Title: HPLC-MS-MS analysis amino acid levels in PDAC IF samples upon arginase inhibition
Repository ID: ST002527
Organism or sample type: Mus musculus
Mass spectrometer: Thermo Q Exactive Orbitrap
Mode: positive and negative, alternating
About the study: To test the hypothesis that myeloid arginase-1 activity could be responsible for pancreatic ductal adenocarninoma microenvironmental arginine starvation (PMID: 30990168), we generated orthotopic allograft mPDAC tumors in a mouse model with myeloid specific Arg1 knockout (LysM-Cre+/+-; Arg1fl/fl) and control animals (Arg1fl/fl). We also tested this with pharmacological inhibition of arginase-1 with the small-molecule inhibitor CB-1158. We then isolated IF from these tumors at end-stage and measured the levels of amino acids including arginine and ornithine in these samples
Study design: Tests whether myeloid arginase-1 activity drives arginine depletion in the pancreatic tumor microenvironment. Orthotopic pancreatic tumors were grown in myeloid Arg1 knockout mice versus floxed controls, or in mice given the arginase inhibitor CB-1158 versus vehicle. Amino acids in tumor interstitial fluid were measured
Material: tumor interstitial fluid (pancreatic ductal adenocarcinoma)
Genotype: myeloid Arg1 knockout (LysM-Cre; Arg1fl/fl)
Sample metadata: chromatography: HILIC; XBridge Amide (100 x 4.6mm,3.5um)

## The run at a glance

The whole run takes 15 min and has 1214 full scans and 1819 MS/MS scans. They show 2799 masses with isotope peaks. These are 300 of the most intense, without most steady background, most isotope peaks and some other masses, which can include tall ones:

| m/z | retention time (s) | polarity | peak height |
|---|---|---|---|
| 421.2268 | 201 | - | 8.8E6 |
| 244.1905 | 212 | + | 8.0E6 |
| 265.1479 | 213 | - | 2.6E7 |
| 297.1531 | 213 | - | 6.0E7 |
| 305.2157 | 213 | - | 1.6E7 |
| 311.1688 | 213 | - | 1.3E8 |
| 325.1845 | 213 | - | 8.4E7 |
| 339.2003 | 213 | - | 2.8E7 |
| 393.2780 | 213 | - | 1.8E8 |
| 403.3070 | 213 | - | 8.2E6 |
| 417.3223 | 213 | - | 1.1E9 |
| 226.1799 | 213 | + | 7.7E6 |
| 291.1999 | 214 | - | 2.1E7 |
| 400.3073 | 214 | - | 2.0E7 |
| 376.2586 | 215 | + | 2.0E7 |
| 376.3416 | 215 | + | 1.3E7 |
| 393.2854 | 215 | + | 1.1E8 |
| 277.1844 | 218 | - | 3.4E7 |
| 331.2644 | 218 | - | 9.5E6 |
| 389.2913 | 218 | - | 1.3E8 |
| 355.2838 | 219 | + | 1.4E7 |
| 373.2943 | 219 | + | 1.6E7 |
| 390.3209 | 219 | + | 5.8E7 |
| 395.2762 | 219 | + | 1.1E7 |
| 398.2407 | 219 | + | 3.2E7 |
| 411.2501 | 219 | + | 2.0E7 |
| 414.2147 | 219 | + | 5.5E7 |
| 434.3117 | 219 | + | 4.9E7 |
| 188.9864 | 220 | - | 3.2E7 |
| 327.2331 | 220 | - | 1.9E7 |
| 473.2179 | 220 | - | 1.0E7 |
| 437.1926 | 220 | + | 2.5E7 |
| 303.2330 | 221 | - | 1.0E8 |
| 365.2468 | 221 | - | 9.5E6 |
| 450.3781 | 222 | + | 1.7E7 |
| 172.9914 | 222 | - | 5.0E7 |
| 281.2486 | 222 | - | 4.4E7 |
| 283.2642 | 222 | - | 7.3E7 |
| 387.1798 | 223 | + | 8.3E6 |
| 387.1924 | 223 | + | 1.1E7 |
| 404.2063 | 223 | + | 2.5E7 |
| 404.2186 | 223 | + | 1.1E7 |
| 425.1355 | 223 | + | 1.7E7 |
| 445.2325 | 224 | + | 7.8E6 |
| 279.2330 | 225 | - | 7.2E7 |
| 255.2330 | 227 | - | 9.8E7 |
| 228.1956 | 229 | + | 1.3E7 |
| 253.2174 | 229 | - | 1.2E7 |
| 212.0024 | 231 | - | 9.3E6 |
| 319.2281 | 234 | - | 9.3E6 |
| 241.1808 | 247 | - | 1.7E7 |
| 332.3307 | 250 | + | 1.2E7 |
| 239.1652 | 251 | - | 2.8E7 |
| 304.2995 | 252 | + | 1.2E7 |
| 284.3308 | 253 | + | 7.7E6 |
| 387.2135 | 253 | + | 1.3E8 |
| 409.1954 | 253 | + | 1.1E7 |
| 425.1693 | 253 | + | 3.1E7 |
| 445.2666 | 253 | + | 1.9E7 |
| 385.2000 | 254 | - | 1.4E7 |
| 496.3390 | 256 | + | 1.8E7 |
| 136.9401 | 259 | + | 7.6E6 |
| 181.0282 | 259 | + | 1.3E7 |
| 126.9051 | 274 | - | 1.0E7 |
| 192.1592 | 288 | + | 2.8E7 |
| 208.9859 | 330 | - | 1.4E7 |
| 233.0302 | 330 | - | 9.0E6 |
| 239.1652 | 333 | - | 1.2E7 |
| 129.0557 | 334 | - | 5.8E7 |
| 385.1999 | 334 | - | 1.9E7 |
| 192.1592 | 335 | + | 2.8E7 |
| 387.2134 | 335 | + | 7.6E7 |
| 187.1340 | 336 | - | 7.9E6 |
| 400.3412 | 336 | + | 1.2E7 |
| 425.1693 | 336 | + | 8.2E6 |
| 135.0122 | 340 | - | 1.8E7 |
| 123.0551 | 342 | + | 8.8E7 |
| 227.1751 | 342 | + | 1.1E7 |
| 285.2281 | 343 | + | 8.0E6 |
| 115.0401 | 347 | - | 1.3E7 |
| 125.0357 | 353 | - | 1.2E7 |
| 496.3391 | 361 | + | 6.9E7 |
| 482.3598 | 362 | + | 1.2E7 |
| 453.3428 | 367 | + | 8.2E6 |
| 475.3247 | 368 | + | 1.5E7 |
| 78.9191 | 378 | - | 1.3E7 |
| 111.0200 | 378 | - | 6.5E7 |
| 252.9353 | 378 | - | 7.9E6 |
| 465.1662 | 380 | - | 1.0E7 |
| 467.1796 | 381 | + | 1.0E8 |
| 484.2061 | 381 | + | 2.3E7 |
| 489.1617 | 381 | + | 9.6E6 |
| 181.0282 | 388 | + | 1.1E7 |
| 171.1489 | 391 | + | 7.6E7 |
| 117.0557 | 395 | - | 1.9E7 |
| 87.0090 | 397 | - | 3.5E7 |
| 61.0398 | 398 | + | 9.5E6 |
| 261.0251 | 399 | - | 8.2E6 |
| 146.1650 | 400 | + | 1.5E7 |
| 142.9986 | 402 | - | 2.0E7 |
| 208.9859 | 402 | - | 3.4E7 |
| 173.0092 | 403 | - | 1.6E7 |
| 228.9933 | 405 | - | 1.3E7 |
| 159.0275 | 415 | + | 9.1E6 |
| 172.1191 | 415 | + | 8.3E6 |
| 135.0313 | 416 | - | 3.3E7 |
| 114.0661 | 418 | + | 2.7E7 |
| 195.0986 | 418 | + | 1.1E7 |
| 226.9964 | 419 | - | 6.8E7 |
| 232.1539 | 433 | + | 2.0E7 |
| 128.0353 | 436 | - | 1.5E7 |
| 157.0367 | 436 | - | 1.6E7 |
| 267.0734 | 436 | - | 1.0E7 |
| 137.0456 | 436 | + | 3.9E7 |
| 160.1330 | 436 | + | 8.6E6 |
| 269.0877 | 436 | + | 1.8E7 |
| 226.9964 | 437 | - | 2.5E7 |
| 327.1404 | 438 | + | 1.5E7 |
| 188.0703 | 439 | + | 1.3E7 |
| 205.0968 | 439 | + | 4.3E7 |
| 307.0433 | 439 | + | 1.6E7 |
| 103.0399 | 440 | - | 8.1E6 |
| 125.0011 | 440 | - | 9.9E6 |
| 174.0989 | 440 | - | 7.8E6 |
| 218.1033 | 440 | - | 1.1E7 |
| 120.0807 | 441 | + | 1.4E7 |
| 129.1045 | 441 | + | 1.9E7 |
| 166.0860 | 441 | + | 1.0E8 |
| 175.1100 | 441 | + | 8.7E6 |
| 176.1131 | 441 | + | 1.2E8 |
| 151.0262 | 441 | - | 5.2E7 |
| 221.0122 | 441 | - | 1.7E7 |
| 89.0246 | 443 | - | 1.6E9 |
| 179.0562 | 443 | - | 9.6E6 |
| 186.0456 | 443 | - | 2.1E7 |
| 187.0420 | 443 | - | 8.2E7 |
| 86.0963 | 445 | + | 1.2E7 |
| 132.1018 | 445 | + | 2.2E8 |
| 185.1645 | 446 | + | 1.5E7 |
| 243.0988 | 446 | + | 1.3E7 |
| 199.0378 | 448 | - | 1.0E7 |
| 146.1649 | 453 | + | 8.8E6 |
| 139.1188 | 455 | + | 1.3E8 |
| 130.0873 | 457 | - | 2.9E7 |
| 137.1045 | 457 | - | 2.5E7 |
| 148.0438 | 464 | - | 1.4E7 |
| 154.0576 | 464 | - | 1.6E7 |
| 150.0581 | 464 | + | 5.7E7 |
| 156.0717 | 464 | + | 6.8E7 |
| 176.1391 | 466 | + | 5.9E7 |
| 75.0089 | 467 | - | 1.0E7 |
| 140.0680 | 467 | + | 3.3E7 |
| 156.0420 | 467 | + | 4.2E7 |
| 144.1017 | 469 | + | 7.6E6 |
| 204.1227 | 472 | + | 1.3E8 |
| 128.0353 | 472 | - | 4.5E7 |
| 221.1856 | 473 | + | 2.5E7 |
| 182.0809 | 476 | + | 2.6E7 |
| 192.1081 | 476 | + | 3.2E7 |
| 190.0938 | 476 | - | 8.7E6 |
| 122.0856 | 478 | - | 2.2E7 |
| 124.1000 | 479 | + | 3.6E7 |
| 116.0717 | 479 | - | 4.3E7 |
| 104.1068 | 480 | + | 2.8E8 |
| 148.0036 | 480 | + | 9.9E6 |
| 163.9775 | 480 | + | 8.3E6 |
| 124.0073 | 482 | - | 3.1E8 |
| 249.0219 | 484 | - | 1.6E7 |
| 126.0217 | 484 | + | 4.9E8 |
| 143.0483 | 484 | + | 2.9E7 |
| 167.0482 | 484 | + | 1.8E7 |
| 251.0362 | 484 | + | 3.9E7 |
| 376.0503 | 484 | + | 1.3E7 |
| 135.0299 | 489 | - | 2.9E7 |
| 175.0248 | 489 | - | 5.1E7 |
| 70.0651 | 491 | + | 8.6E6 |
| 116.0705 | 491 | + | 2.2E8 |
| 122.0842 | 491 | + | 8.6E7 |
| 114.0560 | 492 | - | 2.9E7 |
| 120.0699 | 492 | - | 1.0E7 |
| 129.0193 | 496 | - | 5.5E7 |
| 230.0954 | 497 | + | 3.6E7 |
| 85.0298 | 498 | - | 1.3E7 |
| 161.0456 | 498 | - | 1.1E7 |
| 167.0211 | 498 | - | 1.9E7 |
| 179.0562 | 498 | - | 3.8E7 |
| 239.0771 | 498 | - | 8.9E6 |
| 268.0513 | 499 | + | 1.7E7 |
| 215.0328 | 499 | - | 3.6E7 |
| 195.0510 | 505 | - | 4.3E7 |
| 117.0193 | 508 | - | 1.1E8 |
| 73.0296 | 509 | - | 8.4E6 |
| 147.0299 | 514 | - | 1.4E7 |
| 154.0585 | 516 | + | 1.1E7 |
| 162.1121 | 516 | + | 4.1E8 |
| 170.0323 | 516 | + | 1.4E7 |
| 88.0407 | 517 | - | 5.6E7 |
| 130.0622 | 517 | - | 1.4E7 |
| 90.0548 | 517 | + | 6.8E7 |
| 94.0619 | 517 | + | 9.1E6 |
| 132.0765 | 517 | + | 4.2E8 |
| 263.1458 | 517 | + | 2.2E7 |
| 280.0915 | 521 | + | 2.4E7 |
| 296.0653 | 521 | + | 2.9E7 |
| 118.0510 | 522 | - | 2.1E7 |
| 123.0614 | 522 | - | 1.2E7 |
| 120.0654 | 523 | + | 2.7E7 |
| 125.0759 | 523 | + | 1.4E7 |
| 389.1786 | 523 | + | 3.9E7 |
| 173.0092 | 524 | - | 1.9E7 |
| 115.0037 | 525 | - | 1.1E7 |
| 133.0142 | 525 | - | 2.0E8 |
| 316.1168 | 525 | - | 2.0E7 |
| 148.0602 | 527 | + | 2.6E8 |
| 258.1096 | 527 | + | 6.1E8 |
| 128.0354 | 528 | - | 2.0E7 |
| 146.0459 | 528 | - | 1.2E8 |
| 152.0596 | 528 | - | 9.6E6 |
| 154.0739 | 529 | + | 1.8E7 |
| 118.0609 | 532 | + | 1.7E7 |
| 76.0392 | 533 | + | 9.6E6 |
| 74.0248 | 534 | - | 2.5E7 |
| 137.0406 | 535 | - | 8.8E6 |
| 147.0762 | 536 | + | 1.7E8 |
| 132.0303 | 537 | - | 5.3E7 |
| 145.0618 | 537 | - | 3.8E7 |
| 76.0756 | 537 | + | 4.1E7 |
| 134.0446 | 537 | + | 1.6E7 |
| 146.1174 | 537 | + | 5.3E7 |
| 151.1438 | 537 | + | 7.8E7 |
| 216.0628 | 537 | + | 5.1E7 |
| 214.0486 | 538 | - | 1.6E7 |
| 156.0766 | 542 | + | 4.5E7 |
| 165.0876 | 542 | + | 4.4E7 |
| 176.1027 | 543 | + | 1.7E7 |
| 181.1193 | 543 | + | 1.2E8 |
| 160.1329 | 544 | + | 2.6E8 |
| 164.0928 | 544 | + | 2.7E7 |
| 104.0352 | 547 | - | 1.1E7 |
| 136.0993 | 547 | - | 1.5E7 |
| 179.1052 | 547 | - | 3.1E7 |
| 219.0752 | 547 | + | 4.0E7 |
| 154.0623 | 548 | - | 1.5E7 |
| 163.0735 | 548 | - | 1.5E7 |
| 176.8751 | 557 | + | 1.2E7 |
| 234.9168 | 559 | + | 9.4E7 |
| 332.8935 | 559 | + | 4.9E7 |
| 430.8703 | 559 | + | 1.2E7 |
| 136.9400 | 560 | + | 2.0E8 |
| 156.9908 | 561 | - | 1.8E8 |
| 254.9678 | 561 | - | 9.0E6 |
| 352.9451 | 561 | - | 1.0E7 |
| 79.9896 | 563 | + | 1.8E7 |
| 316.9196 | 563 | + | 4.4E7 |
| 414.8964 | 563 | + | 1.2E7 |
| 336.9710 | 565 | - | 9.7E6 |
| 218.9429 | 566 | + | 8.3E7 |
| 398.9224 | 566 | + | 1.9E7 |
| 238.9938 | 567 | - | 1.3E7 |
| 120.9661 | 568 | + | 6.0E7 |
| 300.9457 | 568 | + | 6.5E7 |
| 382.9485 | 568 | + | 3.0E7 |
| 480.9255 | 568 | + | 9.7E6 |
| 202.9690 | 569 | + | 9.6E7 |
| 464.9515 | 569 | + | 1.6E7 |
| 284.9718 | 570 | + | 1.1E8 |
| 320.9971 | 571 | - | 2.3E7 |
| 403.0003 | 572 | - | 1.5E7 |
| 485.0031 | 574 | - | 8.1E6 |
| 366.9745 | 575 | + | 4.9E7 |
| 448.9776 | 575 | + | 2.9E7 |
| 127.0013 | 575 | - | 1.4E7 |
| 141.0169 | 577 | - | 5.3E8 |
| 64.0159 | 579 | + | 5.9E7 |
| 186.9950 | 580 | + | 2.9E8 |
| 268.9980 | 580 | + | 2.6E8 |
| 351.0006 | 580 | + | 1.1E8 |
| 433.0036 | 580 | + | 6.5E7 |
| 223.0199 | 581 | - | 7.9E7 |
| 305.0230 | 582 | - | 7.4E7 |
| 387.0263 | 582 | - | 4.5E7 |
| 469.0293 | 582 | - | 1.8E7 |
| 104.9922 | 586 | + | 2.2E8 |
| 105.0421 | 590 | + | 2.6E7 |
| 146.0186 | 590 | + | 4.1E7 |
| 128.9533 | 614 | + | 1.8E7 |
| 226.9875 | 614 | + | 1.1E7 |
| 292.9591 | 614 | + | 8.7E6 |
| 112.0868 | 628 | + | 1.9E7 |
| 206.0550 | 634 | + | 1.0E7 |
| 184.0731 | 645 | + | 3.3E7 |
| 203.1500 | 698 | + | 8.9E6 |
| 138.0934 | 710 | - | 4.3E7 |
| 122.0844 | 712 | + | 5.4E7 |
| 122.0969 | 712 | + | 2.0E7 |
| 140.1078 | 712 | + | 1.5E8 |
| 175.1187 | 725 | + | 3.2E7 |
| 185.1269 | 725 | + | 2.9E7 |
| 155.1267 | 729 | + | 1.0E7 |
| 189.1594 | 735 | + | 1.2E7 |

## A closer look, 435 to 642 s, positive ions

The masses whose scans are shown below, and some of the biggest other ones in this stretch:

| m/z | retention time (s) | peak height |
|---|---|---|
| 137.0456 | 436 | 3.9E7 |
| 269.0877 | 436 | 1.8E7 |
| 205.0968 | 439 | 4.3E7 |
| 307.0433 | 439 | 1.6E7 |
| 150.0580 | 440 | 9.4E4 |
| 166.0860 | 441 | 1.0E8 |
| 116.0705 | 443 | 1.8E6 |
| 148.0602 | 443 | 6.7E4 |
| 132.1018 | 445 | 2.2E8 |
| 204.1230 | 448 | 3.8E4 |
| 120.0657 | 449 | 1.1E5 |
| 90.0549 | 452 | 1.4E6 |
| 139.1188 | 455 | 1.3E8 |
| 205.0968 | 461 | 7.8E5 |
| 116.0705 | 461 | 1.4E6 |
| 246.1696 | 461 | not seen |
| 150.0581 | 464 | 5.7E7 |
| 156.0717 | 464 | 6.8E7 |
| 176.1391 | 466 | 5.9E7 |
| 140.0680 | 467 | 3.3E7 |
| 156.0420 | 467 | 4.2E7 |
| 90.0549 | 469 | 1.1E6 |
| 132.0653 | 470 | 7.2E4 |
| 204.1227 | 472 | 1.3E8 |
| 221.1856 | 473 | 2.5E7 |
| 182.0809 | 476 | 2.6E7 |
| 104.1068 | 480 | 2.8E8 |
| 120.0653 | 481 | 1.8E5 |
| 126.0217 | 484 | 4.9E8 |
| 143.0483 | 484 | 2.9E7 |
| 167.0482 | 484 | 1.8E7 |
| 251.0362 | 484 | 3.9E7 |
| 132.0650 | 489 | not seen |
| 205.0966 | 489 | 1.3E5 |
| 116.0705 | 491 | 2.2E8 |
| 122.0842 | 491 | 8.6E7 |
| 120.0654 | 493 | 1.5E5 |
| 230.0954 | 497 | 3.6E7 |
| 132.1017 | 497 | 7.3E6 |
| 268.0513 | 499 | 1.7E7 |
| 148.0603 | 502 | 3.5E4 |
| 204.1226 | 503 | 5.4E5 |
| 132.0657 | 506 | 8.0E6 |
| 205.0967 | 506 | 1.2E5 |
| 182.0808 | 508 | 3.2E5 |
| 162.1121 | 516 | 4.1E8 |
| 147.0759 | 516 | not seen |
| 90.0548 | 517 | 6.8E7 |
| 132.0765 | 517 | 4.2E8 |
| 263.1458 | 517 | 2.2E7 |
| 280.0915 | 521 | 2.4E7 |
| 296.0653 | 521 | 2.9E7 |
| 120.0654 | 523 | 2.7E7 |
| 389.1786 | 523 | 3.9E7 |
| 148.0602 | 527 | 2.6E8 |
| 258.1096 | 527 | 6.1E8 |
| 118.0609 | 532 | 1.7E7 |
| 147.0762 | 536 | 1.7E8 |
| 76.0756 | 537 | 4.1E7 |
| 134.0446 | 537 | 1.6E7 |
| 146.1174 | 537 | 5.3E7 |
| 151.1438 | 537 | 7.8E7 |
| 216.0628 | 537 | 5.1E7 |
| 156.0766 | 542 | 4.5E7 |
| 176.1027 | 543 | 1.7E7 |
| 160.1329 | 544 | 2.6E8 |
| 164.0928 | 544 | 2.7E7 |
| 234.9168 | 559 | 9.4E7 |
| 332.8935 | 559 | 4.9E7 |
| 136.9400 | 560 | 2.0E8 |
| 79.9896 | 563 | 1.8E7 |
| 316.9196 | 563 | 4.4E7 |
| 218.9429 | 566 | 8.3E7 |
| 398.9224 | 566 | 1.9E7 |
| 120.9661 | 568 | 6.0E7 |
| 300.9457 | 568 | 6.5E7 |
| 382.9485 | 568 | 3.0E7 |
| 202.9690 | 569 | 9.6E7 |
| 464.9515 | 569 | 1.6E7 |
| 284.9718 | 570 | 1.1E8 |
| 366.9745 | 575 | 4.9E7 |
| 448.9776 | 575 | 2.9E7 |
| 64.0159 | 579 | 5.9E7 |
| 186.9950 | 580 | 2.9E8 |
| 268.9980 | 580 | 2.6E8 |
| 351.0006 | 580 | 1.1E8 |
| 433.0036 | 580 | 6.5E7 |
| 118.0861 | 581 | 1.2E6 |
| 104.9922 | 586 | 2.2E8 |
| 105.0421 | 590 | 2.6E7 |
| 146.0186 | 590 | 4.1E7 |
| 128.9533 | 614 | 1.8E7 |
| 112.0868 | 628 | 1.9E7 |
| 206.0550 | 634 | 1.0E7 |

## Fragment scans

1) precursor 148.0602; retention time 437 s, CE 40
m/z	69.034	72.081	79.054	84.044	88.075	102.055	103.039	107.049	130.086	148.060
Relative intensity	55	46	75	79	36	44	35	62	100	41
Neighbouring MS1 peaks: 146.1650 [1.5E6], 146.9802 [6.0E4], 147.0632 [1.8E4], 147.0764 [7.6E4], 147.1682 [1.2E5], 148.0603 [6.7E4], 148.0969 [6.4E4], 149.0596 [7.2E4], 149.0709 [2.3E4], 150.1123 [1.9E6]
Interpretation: Ion formula C5H10NO4+; adduct and structure open. The spectrum may be mixed.
Peak assignments:
148.060: precursor
103.039: C4H7O3+ loss of CH3NO
102.055: C4H8NO2+ loss of CH2O2
84.044: C4H6NO+ loss of CH2O2 + H2O
69.034: C4H5O+ loss of CH5NO3

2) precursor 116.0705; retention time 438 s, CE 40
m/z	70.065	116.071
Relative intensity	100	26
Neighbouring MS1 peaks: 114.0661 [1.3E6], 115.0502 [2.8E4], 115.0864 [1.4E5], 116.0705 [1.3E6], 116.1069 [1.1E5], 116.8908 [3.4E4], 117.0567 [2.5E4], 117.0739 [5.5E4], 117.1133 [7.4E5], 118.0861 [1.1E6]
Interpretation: Tentatively Proline, O=C(O)C1CCCN1 (C5H9NO2, [M+H]+). Class: Carboxylic acids and derivatives.
Structure candidates for C5H9NO2 [M+H]+, most likely first:
59% Proline, O=C(O)C1CCCN1
41% other
Peak assignments:
116.071: precursor
70.065: C4H8N+ loss of CH2O2

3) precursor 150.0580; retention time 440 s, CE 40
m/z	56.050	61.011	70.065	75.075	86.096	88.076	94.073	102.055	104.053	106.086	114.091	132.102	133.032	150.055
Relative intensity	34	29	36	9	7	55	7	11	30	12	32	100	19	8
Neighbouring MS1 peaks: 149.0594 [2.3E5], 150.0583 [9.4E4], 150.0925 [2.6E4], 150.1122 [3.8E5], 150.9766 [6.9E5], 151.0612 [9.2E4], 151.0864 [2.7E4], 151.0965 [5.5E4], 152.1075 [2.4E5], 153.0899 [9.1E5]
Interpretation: Small ions: 102.055 C4H8NO2+, 88.076 C4H10NO+, 86.096 C5H12N+, 70.065 C4H8N+, 56.050 C3H6N+. The spectrum may be mixed.

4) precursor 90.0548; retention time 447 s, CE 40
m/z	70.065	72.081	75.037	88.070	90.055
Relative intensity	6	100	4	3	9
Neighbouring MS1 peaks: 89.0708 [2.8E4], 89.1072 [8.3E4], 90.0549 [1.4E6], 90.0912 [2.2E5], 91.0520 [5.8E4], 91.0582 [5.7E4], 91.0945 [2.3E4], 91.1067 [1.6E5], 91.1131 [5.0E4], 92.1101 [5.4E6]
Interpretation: Tentative composition C3H8NO2+. Some main peaks are unassigned, so the spectrum may be mixed.

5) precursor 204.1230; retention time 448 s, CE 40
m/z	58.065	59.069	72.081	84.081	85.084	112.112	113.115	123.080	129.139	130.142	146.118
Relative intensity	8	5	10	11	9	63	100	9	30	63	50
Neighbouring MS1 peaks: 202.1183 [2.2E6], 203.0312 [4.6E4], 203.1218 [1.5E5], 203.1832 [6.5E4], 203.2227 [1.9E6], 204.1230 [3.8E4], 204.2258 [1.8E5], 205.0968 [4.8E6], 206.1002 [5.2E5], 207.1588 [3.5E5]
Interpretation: Ion formula C9H18NO4+; adduct and structure open. This scan alone may not settle the call. Some main peaks are unassigned, so the spectrum may be mixed. The spectrum may be mixed.

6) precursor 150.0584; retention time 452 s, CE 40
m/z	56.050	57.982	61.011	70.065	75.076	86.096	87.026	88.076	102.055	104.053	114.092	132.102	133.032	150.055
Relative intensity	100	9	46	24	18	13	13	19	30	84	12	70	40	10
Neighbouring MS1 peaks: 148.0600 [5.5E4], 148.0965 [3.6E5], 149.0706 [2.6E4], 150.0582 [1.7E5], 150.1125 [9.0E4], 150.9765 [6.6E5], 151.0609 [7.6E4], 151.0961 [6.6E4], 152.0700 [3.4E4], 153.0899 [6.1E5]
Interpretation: Mass differences fit NH3 to 133.032, CH2O2 to 104.053, CH4S to 102.055. Small ions: 102.055 C4H8NO2+, 88.076 C4H10NO+, 86.096 C5H12N+, 70.065 C4H8N+, 56.050 C3H6N+.

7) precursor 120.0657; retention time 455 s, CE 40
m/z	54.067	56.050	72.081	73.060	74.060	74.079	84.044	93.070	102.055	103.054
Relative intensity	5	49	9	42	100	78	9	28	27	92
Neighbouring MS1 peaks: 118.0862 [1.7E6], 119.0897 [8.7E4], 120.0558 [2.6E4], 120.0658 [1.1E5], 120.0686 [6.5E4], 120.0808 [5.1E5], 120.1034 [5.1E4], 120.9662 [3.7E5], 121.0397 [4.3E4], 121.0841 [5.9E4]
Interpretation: Ion C4H10NO3+, likely [M+H]+ of C4H9NO3; structure open. The spectrum may be mixed.

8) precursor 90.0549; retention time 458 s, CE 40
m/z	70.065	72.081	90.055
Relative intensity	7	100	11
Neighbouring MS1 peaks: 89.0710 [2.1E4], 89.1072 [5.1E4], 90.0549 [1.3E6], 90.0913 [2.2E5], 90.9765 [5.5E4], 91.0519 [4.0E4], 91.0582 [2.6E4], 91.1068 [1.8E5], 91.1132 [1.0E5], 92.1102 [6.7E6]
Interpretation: Ion formula C3H8NO2+; adduct and structure open. Some main peaks are unassigned, so the spectrum may be mixed.

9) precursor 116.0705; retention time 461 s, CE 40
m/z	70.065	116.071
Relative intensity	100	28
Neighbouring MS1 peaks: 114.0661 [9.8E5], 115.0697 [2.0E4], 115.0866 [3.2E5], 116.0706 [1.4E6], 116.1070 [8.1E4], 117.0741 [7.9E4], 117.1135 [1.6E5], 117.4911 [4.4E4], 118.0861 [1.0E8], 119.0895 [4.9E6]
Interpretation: Ion C5H10NO2+, likely [M+H]+ of C5H9NO2; structure open. Class: Carboxylic acids and derivatives.
Structure candidates for C5H9NO2 [M+H]+, most likely first:
34% Proline, O=C(O)C1CCCN1
66% other
Peak assignments:
116.071: precursor
70.065: C4H8N+ loss of CH2O2

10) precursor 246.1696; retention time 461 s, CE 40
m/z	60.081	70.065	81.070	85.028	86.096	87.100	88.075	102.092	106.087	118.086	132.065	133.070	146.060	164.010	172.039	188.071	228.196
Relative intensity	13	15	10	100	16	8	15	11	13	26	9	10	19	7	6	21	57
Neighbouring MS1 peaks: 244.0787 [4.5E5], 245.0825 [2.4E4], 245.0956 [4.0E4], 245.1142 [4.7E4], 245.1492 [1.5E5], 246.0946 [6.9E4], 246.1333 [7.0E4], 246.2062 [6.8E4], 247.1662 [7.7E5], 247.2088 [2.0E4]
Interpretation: Tentative composition C12H24NO4+.
Peak assignments:
132.065: C5H10NO3+
118.086: C5H12NO2+
106.087: C4H12NO2+
102.092: C5H12NO+
88.075: C4H10NO+
86.096: C5H12N+
85.028: C4H5O2+
81.070: C6H9+
70.065: C4H8N+
60.081: C3H10N+

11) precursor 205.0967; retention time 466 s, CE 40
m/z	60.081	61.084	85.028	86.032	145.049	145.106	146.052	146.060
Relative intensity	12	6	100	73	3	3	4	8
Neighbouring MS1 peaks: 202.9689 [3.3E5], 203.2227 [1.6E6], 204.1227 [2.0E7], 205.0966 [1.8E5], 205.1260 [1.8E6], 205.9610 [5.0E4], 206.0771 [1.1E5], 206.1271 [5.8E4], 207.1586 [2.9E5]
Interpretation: Likely Tryptophan, NC(Cc1c[nH]c2ccccc12)C(=O)O (C11H12N2O2, [M+H]+). This scan alone may not settle the call. The spectrum may be mixed.
Structure candidates for C11H12N2O2 [M+H]+, most likely first:
81% Tryptophan, NC(Cc1c[nH]c2ccccc12)C(=O)O
19% other
Peak assignments:
146.060: C9H8NO+ loss of C2H5NO
85.028: C4H5O2+

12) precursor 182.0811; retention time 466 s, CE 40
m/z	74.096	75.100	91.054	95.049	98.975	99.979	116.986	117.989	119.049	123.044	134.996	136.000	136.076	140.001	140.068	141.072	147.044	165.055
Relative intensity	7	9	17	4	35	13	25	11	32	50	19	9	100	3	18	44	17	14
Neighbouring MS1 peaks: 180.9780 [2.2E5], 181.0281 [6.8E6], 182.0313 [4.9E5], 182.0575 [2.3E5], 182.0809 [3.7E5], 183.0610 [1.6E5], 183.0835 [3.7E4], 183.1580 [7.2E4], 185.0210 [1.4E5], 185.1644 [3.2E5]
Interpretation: Ion C9H12NO3+, likely [M+H]+ of C9H11NO3; structure open. The spectrum may be mixed.
Structure candidates for C9H11NO3 [M+H]+, most likely first:
33% Tyrosine, NC(Cc1ccc(O)cc1)C(=O)O
5% o-Tyrosine, NC(Cc1ccccc1O)C(=O)O
62% other
Peak assignments:
165.055: C9H9O3+ loss of NH3
147.044: C9H7O2+ loss of H2O + NH3
136.076: C8H10NO+ loss of CH2O2
123.044: C7H7O2+ loss of C2H5NO
119.049: C8H7O+ loss of CH5NO2
95.049: C6H7O+ loss of C3H5NO2
91.054: C7H7+ loss of C2H5NO3

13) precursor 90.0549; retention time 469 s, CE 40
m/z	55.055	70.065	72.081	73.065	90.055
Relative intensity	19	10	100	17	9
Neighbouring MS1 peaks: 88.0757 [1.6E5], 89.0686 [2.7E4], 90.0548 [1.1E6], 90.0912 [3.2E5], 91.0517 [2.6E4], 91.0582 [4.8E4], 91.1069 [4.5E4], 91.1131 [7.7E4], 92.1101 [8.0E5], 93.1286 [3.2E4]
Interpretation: Ion formula C3H8NO2+; adduct and structure open. Some main peaks are unassigned, so the spectrum may be mixed.

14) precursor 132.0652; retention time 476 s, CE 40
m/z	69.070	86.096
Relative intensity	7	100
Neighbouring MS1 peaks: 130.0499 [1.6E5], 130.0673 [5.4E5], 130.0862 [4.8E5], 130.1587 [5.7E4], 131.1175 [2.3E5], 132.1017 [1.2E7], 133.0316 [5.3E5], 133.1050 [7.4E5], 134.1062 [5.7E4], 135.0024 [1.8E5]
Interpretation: Ion formula C5H10NO3+; adduct and structure open. This scan alone may not settle the call. Some main peaks are unassigned, so the spectrum may be mixed. The spectrum may be mixed.

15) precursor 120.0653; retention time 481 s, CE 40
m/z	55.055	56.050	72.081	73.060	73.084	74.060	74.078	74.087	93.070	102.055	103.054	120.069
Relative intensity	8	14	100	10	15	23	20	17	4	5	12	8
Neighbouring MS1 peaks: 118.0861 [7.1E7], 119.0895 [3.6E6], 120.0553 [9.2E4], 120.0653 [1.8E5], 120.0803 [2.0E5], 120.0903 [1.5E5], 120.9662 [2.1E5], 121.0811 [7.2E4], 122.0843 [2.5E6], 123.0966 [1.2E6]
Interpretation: Ion C4H10NO3+, likely [M+H]+ of C4H9NO3; structure open. The spectrum may be mixed.

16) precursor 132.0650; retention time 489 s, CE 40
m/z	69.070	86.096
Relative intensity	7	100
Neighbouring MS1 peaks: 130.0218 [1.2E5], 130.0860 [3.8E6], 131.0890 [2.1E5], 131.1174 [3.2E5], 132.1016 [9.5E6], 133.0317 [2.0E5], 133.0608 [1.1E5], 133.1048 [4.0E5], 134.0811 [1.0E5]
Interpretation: Ion formula C5H10NO3+; adduct and structure open. This scan alone may not settle the call. Some main peaks are unassigned, so the spectrum may be mixed.

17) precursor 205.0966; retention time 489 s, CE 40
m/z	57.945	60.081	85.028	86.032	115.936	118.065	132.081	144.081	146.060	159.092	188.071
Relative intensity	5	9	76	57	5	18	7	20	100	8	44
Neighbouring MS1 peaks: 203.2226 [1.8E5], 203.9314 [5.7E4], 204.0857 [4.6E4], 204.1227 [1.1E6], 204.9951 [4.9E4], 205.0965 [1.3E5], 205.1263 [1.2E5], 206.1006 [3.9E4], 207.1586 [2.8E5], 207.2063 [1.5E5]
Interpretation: Likely Tryptophan, NC(Cc1c[nH]c2ccccc12)C(=O)O (C11H12N2O2, [M+H]+). The spectrum may be mixed.
Structure candidates for C11H12N2O2 [M+H]+, most likely first:
88% Tryptophan, NC(Cc1c[nH]c2ccccc12)C(=O)O
12% other
Peak assignments:
188.071: C11H10NO2+ loss of NH3
159.092: C10H11N2+ tryptophan immonium
146.060: C9H8NO+ loss of C2H5NO
144.081: C10H10N+ loss of CH3NO2
132.081: C9H10N+ from *Cc1c[nH]c2ccccc12
118.065: C8H8N+ from *c1c[nH]c2ccccc12
85.028: C4H5O2+

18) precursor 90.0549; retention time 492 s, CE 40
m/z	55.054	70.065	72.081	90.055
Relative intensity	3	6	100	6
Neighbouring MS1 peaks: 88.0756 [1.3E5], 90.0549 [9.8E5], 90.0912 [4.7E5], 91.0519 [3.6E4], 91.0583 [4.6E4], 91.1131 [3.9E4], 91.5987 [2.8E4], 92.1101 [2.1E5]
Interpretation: Ion formula C3H8NO2+; adduct and structure open. Some main peaks are unassigned, so the spectrum may be mixed.

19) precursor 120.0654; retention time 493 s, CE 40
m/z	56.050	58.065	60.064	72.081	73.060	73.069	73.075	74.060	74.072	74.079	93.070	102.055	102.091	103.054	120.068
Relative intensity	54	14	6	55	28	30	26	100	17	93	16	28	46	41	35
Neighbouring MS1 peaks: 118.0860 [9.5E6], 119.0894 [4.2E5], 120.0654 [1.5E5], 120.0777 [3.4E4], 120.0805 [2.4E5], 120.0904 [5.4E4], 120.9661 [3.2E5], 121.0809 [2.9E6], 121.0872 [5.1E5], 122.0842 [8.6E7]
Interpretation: Ion C4H10NO3+, likely [M+H]+ of C4H9NO3; structure open. The spectrum may be mixed.

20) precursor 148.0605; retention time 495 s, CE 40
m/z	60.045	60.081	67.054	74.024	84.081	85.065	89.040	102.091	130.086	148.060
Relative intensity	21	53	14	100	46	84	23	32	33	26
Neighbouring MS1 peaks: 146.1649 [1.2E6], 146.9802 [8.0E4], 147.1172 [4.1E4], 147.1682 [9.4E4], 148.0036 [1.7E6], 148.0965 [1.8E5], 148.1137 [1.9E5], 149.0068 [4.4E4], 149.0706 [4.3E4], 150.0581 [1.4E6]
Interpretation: Ion C5H10NO4+, likely [M+H]+ of C5H9NO4; structure open. The spectrum may be mixed.

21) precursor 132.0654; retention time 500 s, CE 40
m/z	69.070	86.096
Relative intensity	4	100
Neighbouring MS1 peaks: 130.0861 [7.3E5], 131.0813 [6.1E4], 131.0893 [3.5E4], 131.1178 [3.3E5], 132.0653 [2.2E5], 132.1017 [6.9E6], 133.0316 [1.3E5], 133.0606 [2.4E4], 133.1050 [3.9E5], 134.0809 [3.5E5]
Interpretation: Ion formula C5H10NO3+; adduct and structure open. This scan alone may not settle the call. Some main peaks are unassigned, so the spectrum may be mixed. The spectrum may be mixed.

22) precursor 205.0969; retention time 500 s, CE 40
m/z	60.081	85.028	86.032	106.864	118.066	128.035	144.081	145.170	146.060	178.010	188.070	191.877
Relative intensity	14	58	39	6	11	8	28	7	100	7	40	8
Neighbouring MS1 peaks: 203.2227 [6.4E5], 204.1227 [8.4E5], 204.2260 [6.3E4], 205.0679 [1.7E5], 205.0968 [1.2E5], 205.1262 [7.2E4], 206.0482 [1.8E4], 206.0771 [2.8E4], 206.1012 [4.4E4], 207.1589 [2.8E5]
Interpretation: Mass differences fit NH3 to 188.070. Small ions: 144.081 C10H10N+, 85.028 C4H5O2+, 60.081 C3H10N+. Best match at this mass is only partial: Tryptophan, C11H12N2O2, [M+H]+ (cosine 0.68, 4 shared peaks). The spectrum may be mixed.

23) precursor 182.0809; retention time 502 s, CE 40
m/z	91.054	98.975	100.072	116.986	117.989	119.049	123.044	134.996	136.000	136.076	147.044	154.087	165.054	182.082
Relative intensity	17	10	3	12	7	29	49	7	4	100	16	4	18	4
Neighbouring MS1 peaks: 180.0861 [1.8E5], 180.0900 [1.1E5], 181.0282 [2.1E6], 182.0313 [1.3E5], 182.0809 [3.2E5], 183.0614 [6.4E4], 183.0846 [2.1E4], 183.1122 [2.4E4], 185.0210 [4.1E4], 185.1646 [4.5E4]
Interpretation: Likely Tyrosine, NC(Cc1ccc(O)cc1)C(=O)O (C9H11NO3, [M+H]+). Class: Carboxylic acids and derivatives.
Structure candidates for C9H11NO3 [M+H]+, most likely first:
89% Tyrosine, NC(Cc1ccc(O)cc1)C(=O)O
11% other
Peak assignments:
182.082: precursor
165.054: C9H9O3+ loss of NH3
147.044: C9H7O2+ loss of H2O + NH3
136.076: C8H10NO+ tyrosine immonium
123.044: C7H7O2+ loss of C2H5NO
119.049: C8H7O+ loss of CH5NO2
91.054: C7H7+ benzyl/tropylium

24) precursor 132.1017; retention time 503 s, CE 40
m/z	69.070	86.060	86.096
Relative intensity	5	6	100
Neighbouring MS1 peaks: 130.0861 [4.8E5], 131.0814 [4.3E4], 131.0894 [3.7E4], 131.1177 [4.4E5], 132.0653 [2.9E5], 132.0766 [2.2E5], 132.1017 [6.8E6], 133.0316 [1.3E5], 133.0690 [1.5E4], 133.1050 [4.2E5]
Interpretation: [M+H]+ of C6H13NO2; a weak lead is Isoleucine, CCC(C)C(N)C(=O)O or something close to it. Class: Carboxylic acids and derivatives.
Structure candidates for C6H13NO2 [M+H]+, most likely first:
32% Isoleucine, CCC(C)C(N)C(=O)O
9% Leucine, CC(C)CC(N)C(=O)O
3% Norleucine, CCCCC(N)C(=O)O
56% other
Peak assignments:
86.096: C5H12N+ loss of CH2O2
86.060: C4H8NO+ loss of C2H6O
69.070: C5H9+ loss of CH5NO2

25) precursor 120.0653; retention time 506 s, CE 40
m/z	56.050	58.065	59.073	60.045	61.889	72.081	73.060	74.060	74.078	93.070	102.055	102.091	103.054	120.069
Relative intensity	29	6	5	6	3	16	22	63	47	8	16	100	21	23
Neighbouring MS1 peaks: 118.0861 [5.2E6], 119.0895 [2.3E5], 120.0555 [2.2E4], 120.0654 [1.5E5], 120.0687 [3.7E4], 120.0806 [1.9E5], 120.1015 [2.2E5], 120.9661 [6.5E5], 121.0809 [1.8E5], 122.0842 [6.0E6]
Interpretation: Ion formula C4H10NO3+; adduct and structure open. The spectrum may be mixed.

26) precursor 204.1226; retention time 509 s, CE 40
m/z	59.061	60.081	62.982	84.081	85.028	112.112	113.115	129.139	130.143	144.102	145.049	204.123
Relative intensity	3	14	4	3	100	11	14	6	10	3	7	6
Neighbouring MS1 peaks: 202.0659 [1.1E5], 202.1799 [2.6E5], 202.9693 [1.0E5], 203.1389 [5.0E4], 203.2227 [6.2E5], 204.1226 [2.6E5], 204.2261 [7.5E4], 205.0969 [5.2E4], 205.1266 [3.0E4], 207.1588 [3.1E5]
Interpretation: [M]+ of C9H18NO4; a weak lead is Acetylcarnitine, CC(=O)OC(CC(=O)O)C[N+](C)(C)C or something close to it.
Peak assignments:
204.123: precursor
145.049: C6H9O4+ loss of C3H9N
112.112: C7H14N+ loss of C2H4O4
85.028: C4H5O2+
60.081: C3H10N+

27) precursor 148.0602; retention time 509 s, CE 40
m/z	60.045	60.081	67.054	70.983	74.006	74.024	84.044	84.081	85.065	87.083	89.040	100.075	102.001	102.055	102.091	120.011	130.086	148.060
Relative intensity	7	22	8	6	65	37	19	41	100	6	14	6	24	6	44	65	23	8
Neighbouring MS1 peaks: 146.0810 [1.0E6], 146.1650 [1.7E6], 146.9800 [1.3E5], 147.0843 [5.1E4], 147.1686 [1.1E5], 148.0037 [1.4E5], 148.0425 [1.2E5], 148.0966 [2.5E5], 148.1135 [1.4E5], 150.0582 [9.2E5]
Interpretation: Ion C5H10NO4+, likely [M+H]+ of C5H9NO4; structure open.

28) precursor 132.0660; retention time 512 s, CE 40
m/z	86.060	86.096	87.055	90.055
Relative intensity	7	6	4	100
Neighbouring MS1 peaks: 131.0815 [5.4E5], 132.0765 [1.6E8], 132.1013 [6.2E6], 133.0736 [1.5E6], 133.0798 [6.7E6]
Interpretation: Mass differences fit C2H2O to 90.055. Small ions: 90.055 C3H8NO2+, 86.060 C4H8NO+. The spectrum may be mixed.

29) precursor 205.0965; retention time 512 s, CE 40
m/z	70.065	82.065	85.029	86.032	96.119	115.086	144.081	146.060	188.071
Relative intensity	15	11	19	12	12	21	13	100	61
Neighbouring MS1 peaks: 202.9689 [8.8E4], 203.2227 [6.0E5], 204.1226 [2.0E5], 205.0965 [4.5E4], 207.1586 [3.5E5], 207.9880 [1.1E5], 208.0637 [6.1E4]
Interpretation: [M+H]+ of C11H12N2O2; a weak lead is Tryptophan, NC(Cc1c[nH]c2ccccc12)C(=O)O or something close to it.
Structure candidates for C11H12N2O2 [M+H]+, most likely first:
37% Tryptophan, NC(Cc1c[nH]c2ccccc12)C(=O)O
4% 2-(1H-indol-3-ylmethylamino)acetic acid, O=C(O)CNCc1c[nH]c2ccccc12
59% other
Peak assignments:
188.071: C11H10NO2+ loss of NH3
146.060: C9H8NO+ loss of C2H5NO
144.081: C10H10N+ loss of CH3NO2
85.029: C4H5O2+
82.065: C5H8N+
70.065: C4H8N+

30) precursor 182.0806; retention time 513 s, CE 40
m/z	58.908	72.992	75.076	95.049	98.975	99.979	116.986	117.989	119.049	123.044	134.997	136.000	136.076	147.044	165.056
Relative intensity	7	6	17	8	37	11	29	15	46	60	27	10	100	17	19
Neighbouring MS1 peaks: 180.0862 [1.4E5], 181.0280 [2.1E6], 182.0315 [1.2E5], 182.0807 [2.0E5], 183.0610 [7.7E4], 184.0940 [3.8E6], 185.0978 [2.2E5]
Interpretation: [M+H]+ of C9H11NO3; a weak lead is Tyrosine, NC(Cc1ccc(O)cc1)C(=O)O or something close to it. Class: Carboxylic acids and derivatives.
Structure candidates for C9H11NO3 [M+H]+, most likely first:
50% Tyrosine, NC(Cc1ccc(O)cc1)C(=O)O
50% other
Peak assignments:
165.056: C9H9O3+ loss of NH3
147.044: C9H7O2+ loss of H2O + NH3
136.076: C8H10NO+ loss of CH2O2
123.044: C7H7O2+ loss of C2H5NO
119.049: C8H7O+ loss of CH5NO2
95.049: C6H7O+ loss of C3H5NO2
72.992: C2HO3+

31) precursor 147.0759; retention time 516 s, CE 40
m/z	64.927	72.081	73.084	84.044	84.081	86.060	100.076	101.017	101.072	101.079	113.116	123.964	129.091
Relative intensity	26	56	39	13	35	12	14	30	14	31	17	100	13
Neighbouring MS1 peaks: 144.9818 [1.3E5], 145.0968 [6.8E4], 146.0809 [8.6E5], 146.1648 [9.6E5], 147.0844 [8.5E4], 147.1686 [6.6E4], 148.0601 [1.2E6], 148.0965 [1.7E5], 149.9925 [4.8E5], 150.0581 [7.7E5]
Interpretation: Ion formula C5H11N2O3+; adduct and structure open. Some main peaks are unassigned, so the spectrum may be mixed.

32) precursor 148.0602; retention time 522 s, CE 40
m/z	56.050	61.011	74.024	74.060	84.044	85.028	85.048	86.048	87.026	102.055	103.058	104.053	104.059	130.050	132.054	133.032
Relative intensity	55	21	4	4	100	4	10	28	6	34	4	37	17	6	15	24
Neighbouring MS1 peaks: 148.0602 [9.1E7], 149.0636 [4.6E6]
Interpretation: Likely glutamic acid, NC(CCC(=O)O)C(=O)O (C5H9NO4, [M+H]+). Class: Carboxylic acids and derivatives.
Structure candidates for C5H9NO4 [M+H]+, most likely first:
80% glutamic acid, NC(CCC(=O)O)C(=O)O
4% 4-Hydroxyglutamate semialdehyde, NC(CC(O)C=O)C(=O)O
16% other
Peak assignments:
130.050: C5H8NO3+ loss of H2O
102.055: C4H8NO2+ loss of CH2O2
85.028: C4H5O2+ loss of CH5NO2
84.044: C4H6NO+ loss of CH2O2 + H2O
74.060: C3H8NO+ loss of C2H2O3
56.050: C3H6N+ loss of C2H4O4

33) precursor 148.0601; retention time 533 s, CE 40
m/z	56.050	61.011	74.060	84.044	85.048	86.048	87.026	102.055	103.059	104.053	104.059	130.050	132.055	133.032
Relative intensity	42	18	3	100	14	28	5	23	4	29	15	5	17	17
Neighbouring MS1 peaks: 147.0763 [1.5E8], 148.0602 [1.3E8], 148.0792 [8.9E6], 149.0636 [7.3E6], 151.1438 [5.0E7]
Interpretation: Likely glutamic acid, NC(CCC(=O)O)C(=O)O (C5H9NO4, [M+H]+). Class: Carboxylic acids and derivatives.
Structure candidates for C5H9NO4 [M+H]+, most likely first:
80% glutamic acid, NC(CCC(=O)O)C(=O)O
4% 4-Hydroxyglutamate semialdehyde, NC(CC(O)C=O)C(=O)O
16% other
Peak assignments:
130.050: C5H8NO3+ loss of H2O
102.055: C4H8NO2+ loss of CH2O2
84.044: C4H6NO+ loss of CH2O2 + H2O
56.050: C3H6N+ loss of C2H4O4

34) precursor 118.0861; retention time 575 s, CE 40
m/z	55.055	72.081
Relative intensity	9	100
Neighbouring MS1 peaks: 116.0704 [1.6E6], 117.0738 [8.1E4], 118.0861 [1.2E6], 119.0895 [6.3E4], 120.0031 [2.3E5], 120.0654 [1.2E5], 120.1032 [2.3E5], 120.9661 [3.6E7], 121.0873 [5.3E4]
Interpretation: Ion formula C5H12NO2+; adduct and structure open. Class: Carboxylic acids and derivatives.
Peak assignments:
72.081: C4H10N+ loss of CH2O2
55.055: C4H7+ loss of CH5NO2

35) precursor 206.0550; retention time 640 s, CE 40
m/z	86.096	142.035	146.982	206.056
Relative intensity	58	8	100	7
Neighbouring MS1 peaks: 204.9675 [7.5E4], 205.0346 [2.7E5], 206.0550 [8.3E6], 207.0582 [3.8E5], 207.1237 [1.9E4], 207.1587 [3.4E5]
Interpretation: Ion formula C5H14NNaO4P+; adduct and structure open.
Structure candidates for C5H14NO4P [M+Na]+, most likely first:
32% Phosphocholine, C[N+](C)(C)CCOP(=O)([O-])O
68% other
Peak assignments:
206.056: precursor
146.982: C2H5NaO4P+ loss of C3H9N
86.096: C5H12N+

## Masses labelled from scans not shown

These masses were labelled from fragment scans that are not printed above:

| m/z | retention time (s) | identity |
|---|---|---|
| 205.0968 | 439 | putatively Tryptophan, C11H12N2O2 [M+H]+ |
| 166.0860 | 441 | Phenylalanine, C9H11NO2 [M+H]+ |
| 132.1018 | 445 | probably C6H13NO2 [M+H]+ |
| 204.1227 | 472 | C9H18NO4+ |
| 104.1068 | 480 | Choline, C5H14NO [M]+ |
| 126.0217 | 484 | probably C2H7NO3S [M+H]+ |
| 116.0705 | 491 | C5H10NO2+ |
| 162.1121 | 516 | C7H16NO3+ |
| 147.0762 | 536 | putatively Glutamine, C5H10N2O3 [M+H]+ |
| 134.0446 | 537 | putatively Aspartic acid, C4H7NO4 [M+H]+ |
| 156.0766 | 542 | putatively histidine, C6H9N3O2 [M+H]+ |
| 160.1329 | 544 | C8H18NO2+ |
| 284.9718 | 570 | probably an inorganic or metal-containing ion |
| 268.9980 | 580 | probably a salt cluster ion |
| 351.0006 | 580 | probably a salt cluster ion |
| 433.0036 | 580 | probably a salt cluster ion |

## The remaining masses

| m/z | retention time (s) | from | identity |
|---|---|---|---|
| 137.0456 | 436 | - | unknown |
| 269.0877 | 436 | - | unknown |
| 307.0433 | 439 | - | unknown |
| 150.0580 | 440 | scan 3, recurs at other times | unknown (perhaps background, or a peak's tail) |
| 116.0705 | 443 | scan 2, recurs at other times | tentatively Proline, C5H9NO2 [M+H]+ (perhaps background, or a peak's tail) |
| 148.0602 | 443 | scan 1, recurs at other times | C5H10NO4+ (the spectrum may be mixed) (perhaps background, or a peak's tail) |
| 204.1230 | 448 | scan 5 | probably C9H18NO4+ (the spectrum may be mixed) |
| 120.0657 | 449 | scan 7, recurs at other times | probably C4H9NO3 [M+H]+ (the spectrum may be mixed) (perhaps background, or a peak's tail) |
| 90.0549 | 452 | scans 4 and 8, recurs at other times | tentatively C3H8NO2+ (the spectrum may be mixed) (perhaps background, or a peak's tail) |
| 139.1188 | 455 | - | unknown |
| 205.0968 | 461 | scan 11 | likely Tryptophan, C11H12N2O2 [M+H]+ (the spectrum may be mixed) |
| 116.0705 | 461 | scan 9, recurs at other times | probably C5H9NO2 [M+H]+ (perhaps background, or a peak's tail) |
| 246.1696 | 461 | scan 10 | tentatively C12H24NO4+ (not in the survey scan, so doubtful) |
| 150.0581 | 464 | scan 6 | unknown |
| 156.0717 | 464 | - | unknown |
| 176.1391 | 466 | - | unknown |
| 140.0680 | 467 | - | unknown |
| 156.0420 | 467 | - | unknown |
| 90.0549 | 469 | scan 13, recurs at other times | probably C3H8NO2+ (the spectrum may be mixed) (perhaps background, or a peak's tail) |
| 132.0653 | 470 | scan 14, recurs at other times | probably C5H10NO3+ (the spectrum may be mixed) (perhaps background, or a peak's tail) |
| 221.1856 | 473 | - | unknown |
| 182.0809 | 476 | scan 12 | probably C9H11NO3 [M+H]+ (the spectrum may be mixed) |
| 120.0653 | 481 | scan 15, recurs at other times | probably C4H9NO3 [M+H]+ (the spectrum may be mixed) (perhaps background, or a peak's tail) |
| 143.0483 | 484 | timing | probably [M+NH4]+ of the molecule that gives 126.0217 (C2H7NO3S) |
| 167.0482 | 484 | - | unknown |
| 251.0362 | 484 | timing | probably [2M+H]+ of the molecule that gives 126.0217 (C2H7NO3S) |
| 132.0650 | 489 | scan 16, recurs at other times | probably C5H10NO3+ (the spectrum may be mixed) (not in the survey scan, so doubtful) (perhaps background, or a peak's tail) |
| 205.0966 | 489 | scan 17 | likely Tryptophan, C11H12N2O2 [M+H]+ (the spectrum may be mixed) |
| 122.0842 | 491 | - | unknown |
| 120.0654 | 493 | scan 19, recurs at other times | probably C4H9NO3 [M+H]+ (the spectrum may be mixed) (perhaps background, or a peak's tail) |
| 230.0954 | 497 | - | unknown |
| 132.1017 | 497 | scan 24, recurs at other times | tentatively Isoleucine or an isomer, C6H13NO2 [M+H]+ (perhaps background, or a peak's tail) |
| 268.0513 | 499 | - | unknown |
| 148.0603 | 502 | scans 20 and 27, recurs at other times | probably C5H9NO4 [M+H]+ (the spectrum may be mixed) (perhaps background, or a peak's tail) |
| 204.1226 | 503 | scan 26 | tentatively Acetylcarnitine or an isomer, C9H18NO4 [M]+ |
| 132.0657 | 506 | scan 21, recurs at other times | probably C5H10NO3+ (the spectrum may be mixed) (perhaps background, or a peak's tail) |
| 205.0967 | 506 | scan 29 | tentatively Tryptophan or an isomer, C11H12N2O2 [M+H]+ |
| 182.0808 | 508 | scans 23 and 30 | likely Tyrosine, C9H11NO3 [M+H]+ |
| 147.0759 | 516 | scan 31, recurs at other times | probably C5H11N2O3+ (the spectrum may be mixed) (not in the survey scan, so doubtful) (perhaps background, or a peak's tail) |
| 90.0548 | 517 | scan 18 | probably C3H8NO2+ (the spectrum may be mixed) |
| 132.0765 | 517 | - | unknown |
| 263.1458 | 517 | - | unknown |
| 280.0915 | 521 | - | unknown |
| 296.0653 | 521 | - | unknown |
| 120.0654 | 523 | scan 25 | probably C4H10NO3+ (the spectrum may be mixed) |
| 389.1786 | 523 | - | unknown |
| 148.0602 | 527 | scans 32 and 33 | likely glutamic acid, C5H9NO4 [M+H]+ |
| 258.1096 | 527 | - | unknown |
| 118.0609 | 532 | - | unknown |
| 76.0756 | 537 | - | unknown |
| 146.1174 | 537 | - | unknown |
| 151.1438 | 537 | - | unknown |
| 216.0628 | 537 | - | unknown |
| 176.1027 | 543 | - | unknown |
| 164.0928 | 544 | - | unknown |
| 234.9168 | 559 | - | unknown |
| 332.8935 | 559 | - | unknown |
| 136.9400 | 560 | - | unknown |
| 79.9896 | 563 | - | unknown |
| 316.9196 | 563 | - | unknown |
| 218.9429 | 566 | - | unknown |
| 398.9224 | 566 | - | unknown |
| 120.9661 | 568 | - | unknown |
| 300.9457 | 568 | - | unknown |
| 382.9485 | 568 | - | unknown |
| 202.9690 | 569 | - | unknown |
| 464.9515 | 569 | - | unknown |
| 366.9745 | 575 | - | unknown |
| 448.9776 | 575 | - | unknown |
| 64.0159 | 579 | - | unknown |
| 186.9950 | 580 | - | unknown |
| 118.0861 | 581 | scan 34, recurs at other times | C5H12NO2+ (perhaps background, or a peak's tail) |
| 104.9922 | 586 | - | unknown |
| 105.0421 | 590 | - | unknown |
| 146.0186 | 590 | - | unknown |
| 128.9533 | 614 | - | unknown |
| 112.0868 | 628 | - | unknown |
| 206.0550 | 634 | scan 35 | C5H14NNaO4P+ |

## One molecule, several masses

- At 484 s, 3 masses probably come from one molecule, C2H7NO3S: 126.0217 [M+H]+, 143.0483 [M+NH4]+ and 251.0362 [2M+H]+.